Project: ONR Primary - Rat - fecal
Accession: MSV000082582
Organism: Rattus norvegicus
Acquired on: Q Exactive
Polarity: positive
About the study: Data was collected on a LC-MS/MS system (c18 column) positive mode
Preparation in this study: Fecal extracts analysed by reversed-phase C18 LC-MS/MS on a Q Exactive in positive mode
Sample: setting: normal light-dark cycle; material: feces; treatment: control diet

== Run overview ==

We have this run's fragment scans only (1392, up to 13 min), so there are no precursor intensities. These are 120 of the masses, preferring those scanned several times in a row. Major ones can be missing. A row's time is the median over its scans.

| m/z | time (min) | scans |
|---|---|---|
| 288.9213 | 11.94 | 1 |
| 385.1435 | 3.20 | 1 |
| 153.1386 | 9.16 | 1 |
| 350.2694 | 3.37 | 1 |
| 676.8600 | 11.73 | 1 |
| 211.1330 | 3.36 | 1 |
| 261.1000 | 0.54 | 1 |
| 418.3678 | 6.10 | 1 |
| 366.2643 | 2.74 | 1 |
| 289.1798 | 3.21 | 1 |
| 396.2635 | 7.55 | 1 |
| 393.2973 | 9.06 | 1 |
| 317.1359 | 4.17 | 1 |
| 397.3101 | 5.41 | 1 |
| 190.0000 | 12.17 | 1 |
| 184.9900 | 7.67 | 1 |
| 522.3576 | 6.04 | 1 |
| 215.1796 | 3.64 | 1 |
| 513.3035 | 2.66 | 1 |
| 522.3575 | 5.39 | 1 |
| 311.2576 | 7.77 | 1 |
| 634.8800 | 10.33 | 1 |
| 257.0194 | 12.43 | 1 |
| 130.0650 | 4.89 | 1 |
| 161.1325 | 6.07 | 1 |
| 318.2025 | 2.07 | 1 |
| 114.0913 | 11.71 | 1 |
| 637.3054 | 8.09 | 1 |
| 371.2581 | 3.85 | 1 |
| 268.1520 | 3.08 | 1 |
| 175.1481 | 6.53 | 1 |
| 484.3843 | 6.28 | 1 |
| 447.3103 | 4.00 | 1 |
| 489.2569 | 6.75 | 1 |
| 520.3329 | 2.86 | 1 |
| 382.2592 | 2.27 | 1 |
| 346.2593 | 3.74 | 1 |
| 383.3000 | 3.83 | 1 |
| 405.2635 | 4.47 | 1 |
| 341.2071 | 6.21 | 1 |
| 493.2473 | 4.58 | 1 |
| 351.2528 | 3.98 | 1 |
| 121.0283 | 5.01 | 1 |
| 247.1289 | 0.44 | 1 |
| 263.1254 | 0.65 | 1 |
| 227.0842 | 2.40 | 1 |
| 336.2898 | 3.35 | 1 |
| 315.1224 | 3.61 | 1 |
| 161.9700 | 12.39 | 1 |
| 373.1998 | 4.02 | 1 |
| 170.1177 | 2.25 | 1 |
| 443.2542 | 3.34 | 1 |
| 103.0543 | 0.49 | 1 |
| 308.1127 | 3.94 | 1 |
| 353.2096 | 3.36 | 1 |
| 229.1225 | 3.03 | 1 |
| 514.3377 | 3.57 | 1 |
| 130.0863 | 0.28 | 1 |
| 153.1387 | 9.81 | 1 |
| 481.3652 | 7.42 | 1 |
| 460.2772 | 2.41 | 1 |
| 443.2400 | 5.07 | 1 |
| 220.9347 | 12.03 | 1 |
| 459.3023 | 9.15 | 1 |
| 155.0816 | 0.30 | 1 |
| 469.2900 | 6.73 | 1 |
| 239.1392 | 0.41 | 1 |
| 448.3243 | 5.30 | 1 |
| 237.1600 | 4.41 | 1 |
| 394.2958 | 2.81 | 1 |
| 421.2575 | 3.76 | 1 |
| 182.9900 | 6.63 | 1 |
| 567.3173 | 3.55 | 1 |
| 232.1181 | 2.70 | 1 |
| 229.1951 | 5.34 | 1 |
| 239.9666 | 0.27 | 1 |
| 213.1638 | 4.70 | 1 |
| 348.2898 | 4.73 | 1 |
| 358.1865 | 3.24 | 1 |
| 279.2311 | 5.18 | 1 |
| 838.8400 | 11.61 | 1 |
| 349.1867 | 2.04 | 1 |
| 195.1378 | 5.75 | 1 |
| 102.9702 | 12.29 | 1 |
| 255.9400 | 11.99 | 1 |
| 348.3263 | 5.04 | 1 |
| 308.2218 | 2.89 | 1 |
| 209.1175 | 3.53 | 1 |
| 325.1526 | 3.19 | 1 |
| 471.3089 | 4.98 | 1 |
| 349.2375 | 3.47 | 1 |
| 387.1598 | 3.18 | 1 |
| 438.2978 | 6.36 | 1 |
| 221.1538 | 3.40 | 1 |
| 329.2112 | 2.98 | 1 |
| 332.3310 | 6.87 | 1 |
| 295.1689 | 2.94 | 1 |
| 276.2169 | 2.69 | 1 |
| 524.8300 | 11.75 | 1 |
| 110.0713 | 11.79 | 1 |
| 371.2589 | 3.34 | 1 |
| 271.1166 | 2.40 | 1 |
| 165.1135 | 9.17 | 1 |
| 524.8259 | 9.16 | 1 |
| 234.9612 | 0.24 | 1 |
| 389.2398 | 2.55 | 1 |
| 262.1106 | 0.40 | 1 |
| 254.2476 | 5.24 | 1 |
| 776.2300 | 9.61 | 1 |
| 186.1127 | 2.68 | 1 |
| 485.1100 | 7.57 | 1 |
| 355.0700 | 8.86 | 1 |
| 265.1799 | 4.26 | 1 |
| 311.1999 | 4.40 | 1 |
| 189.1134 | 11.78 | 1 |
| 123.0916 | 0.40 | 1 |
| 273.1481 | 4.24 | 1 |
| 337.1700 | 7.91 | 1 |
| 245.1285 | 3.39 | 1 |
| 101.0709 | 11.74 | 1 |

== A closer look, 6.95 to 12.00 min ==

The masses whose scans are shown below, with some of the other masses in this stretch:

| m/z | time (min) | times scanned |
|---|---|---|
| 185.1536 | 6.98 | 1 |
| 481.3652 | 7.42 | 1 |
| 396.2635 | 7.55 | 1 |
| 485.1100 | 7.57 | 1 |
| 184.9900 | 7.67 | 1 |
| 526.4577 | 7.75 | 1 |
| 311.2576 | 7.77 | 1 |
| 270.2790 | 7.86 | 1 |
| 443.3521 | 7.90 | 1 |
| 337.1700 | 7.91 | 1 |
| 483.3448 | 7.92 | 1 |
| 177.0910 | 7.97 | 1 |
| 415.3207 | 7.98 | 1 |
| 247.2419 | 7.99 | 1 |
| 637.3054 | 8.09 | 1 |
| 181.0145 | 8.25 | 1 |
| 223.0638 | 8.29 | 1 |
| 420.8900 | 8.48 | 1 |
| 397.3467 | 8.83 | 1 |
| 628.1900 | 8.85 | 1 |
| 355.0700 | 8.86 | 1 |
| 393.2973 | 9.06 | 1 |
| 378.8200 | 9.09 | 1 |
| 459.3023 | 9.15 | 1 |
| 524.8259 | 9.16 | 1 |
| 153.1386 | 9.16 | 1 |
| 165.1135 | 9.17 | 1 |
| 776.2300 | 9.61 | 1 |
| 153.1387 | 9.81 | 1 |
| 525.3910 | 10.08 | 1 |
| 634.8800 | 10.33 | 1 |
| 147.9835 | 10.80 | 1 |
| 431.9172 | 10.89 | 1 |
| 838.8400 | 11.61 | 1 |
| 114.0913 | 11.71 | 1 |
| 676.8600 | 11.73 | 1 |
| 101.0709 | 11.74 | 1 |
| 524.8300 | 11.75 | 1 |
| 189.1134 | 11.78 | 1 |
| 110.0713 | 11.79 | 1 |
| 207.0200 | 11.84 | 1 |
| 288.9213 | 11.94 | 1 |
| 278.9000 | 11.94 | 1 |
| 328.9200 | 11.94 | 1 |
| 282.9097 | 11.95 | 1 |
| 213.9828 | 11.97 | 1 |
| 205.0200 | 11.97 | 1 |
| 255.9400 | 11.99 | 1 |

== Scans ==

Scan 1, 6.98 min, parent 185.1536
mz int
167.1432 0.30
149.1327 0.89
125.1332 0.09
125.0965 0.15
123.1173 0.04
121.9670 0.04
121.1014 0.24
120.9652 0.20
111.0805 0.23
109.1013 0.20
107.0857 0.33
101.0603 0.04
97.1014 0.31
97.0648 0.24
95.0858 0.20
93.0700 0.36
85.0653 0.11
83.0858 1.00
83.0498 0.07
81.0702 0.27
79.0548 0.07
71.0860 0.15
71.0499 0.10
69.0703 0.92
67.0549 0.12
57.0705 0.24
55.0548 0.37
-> Likely delta-Undecalactone, CCCCCCC1CCCC(=O)O1 or a close isomer (C11H20O2, [M+H]+).
Ranked candidates:
  delta-Undecalactone, CCCCCCC1CCCC(=O)O1 as [M+H]+ 0.26
  11-hydroxyundecanoic acid, O=C(O)CCCCCCCCCCO as [M+H-H2O]+ 0.06
  CCCCCCC1(C)CCC(=O)O1 as [M+H]+ 0.04
  none of these 0.64
Peak assignments:
  55.0548: C4H7+
  57.0705: C4H9+
  67.0549: C5H7+
  69.0703: C5H9+
  71.0499: C4H7O+
  71.0860: C5H11+
  79.0548: C6H7+
  81.0702: C6H9+
  83.0498: C5H7O+
  83.0858: C6H11+
  85.0653: C5H9O+
  93.0700: C7H9+
  95.0858: C7H11+ (C4H10O2 lost)
  97.0648: C6H9O+ (C5H12O lost)
  97.1014: C7H13+ (C4H8O2 lost)
  101.0603: C5H9O2+ (C6H12 lost)
  107.0857: C8H11+
  109.1013: C8H13+ (C3H8O2 lost)
  111.0805: C7H11O+ (C4H10O lost)
  121.1014: C9H13+
  123.1173: C9H15+ (C2H6O2 lost)
  125.0965: C8H13O+ (C3H8O lost)
  125.1332: C9H17+ (C2H4O2 lost)
  149.1327: C11H17+ (2 H2O lost)
  167.1432: C11H19O+ (H2O lost)

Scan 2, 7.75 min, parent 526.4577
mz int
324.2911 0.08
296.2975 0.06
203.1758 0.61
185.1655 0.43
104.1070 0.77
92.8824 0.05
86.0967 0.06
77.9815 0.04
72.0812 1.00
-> Likely formula C30H59N3O4 ([M+H]+, ion C30H60N3O4+).
Peak assignments:
  72.0812: C4H10N+
  86.0967: C5H12N+
  104.1070: C5H14NO+
  185.1655: C10H21N2O+
  203.1758: C10H23N2O2+
  324.2911: C20H38NO2+

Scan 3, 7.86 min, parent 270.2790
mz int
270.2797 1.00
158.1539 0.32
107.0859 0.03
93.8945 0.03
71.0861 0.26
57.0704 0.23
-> Likely formula C17H35NO ([M+H]+, ion C17H36NO+).
Ranked candidates for C17H35NO [M+H]+:
  N,N-bis(2-ethylhexyl)formamide, CCCCC(CC)CN(C=O)CC(CC)CCCC 0.28
  N,N-dioctylformamide, CCCCCCCCN(C=O)CCCCCCCC 0.06
  N-octylnonanamide, CCCCCCCCNC(=O)CCCCCCCC 0.04
  none of these 0.62
Peak assignments:
  57.0704: C4H9+
  71.0861: C5H11+
  107.0859: C8H11+
  158.1539: C9H20NO+
  270.2797: C17H36NO+ (precursor)

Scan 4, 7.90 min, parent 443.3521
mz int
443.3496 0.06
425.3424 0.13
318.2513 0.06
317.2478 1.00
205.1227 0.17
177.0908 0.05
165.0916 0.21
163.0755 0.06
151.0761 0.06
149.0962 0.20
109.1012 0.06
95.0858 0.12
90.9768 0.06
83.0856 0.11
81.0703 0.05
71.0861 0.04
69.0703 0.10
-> The ion is C29H47O3+.
Peak assignments:
  69.0703: C5H9+
  71.0861: C5H11+
  81.0703: C6H9+
  83.0856: C6H11+
  95.0858: C7H11+
  109.1012: C8H13+
  149.0962: C10H13O+
  151.0761: C9H11O2+
  163.0755: C10H11O2+
  165.0916: C10H13O2+
  177.0908: C11H13O2+
  205.1227: C13H17O2+
  317.2478: C21H33O2+
  425.3424: C29H45O2+ (H2O lost)
  443.3496: C29H47O3+ (precursor)

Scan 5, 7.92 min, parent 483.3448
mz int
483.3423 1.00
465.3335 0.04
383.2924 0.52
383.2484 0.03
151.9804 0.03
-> Ranked ion formulas (unconfirmed): C29H48NaO4+ 0.12.

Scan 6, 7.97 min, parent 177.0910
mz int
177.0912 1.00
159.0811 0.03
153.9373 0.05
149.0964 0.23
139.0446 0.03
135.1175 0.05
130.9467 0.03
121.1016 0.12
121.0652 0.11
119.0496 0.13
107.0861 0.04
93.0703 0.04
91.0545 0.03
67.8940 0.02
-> The ion is C11H13O2+.
Peak assignments:
  91.0545: C7H7+ (C4H6O2 lost)
  93.0703: C7H9+ (C4H4O2 lost)
  107.0861: C8H11+ (C3H2O2 lost)
  119.0496: C8H7O+ (C3H6O lost)
  121.0652: C8H9O+ (C3H4O lost)
  121.1016: C9H13+ (C2O2 lost)
  149.0964: C10H13O+ (CO lost)
  159.0811: C11H11O+ (H2O lost)
  177.0912: C11H13O2+ (precursor)

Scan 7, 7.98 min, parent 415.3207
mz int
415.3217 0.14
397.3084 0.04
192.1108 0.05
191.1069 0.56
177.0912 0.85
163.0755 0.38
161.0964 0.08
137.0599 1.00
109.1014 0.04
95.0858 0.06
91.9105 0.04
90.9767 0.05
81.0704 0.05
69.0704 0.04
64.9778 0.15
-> The ion is C27H43O3+. Likely class: Prenol lipids.
Peak assignments:
  69.0704: C5H9+
  81.0704: C6H9+
  95.0858: C7H11+
  109.1014: C8H13+
  137.0599: C8H9O2+
  161.0964: C11H13O+
  163.0755: C10H11O2+
  177.0912: C11H13O2+
  191.1069: C12H15O2+
  415.3217: C27H43O3+ (precursor)

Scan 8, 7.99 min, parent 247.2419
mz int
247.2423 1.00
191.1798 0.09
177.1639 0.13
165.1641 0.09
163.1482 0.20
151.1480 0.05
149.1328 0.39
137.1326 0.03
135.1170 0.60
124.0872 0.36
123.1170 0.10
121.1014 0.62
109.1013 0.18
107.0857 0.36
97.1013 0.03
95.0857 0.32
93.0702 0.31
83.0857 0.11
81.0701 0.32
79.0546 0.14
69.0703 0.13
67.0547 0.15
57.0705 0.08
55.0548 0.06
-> The ion is C18H31+.
Peak assignments:
  55.0548: C4H7+
  57.0705: C4H9+
  67.0547: C5H7+
  69.0703: C5H9+
  79.0546: C6H7+
  81.0701: C6H9+
  83.0857: C6H11+
  93.0702: C7H9+
  95.0857: C7H11+
  97.1013: C7H13+
  107.0857: C8H11+
  109.1013: C8H13+
  121.1014: C9H13+
  123.1170: C9H15+
  135.1170: C10H15+
  137.1326: C10H17+
  149.1328: C11H17+ (C7H14 lost)
  151.1480: C11H19+ (C7H12 lost)
  163.1482: C12H19+ (C6H12 lost)
  165.1641: C12H21+ (C6H10 lost)
  177.1639: C13H21+ (C5H10 lost)
  191.1798: C14H23+ (C4H8 lost)
  247.2423: C18H31+ (precursor)

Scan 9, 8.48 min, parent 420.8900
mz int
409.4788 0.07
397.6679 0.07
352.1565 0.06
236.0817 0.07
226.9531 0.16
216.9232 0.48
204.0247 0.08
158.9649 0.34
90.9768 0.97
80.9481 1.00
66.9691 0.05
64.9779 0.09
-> Reads as inorganic or metal-containing ion.

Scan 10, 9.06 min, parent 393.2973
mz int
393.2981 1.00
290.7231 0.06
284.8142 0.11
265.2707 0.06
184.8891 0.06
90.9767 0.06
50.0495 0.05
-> The ion is C22H42NaO4+. This ion alone may not settle the call.

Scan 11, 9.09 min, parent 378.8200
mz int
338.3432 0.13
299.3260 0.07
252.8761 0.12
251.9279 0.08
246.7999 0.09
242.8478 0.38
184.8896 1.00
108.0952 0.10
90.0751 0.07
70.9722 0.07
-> Reads as inorganic or metal-containing ion. A better scan would help confirm this.

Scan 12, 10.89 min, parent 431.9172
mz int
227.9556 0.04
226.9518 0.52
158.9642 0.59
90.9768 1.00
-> Reads as inorganic or metal-containing ion.

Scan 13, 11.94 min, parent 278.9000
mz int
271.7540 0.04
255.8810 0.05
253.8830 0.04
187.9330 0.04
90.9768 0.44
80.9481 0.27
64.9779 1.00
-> Reads as inorganic or metal-containing ion.

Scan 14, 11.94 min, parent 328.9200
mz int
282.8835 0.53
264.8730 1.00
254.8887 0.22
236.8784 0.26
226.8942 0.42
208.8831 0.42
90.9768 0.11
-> Reads as inorganic or metal-containing ion.

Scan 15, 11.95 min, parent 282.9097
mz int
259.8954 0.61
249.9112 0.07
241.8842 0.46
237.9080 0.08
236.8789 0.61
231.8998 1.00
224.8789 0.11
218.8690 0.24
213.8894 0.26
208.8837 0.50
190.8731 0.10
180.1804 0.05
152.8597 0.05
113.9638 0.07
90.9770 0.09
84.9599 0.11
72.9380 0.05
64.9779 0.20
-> Reads as inorganic or metal-containing ion.

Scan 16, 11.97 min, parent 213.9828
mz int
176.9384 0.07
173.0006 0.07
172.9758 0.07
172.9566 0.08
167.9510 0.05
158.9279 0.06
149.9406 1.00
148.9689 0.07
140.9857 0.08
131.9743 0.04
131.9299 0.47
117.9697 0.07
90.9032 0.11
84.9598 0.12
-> Reads as inorganic or metal-containing ion.

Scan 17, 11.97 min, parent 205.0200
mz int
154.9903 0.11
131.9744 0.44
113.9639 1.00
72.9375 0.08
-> Reads as inorganic or metal-containing ion.

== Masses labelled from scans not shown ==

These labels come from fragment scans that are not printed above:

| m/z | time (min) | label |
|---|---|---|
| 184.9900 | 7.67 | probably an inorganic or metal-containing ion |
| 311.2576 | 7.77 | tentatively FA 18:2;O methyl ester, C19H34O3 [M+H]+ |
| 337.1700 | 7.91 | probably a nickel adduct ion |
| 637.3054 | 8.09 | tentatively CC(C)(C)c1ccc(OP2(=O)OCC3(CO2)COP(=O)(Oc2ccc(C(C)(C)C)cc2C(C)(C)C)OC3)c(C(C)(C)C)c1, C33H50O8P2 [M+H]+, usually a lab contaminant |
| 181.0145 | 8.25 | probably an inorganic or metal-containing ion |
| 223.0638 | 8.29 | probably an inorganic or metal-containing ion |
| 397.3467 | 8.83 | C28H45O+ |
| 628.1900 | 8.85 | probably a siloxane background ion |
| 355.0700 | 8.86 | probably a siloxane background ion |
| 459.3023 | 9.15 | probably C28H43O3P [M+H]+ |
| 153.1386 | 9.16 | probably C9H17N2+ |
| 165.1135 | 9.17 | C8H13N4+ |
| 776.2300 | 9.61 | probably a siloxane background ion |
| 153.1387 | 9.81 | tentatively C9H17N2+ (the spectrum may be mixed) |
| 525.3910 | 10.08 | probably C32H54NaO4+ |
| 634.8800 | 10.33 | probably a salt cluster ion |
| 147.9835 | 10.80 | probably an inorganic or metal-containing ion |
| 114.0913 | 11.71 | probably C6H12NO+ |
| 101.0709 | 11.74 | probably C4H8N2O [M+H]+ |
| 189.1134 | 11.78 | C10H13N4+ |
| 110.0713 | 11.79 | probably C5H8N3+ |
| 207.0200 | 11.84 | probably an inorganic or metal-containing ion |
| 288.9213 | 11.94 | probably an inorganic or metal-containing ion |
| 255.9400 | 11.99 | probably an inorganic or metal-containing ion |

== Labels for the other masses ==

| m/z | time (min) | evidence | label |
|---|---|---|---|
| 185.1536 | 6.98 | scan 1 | likely delta-Undecalactone or an isomer, C11H20O2 [M+H]+ |
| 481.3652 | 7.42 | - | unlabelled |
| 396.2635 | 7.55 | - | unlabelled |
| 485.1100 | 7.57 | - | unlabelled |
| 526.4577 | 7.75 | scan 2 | probably C30H59N3O4 [M+H]+ |
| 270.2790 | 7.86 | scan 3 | probably C17H35NO [M+H]+ |
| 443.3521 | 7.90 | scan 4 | C29H47O3+ |
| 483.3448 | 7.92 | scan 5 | unlabelled |
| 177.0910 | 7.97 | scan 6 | C11H13O2+ |
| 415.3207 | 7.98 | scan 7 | C27H43O3+ |
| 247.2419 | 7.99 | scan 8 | C18H31+ |
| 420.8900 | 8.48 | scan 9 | probably an inorganic or metal-containing ion |
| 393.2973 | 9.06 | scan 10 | probably C22H42NaO4+ |
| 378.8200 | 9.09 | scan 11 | probably an inorganic or metal-containing ion |
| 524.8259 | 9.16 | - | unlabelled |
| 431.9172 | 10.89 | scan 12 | probably an inorganic or metal-containing ion |
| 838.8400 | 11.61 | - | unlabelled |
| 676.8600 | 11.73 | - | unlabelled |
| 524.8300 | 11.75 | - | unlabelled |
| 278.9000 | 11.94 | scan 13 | probably an inorganic or metal-containing ion |
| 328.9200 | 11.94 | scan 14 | probably an inorganic or metal-containing ion |
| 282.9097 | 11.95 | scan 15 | probably an inorganic or metal-containing ion |
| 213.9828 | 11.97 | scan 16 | probably an inorganic or metal-containing ion |
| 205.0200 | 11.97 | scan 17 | probably an inorganic or metal-containing ion |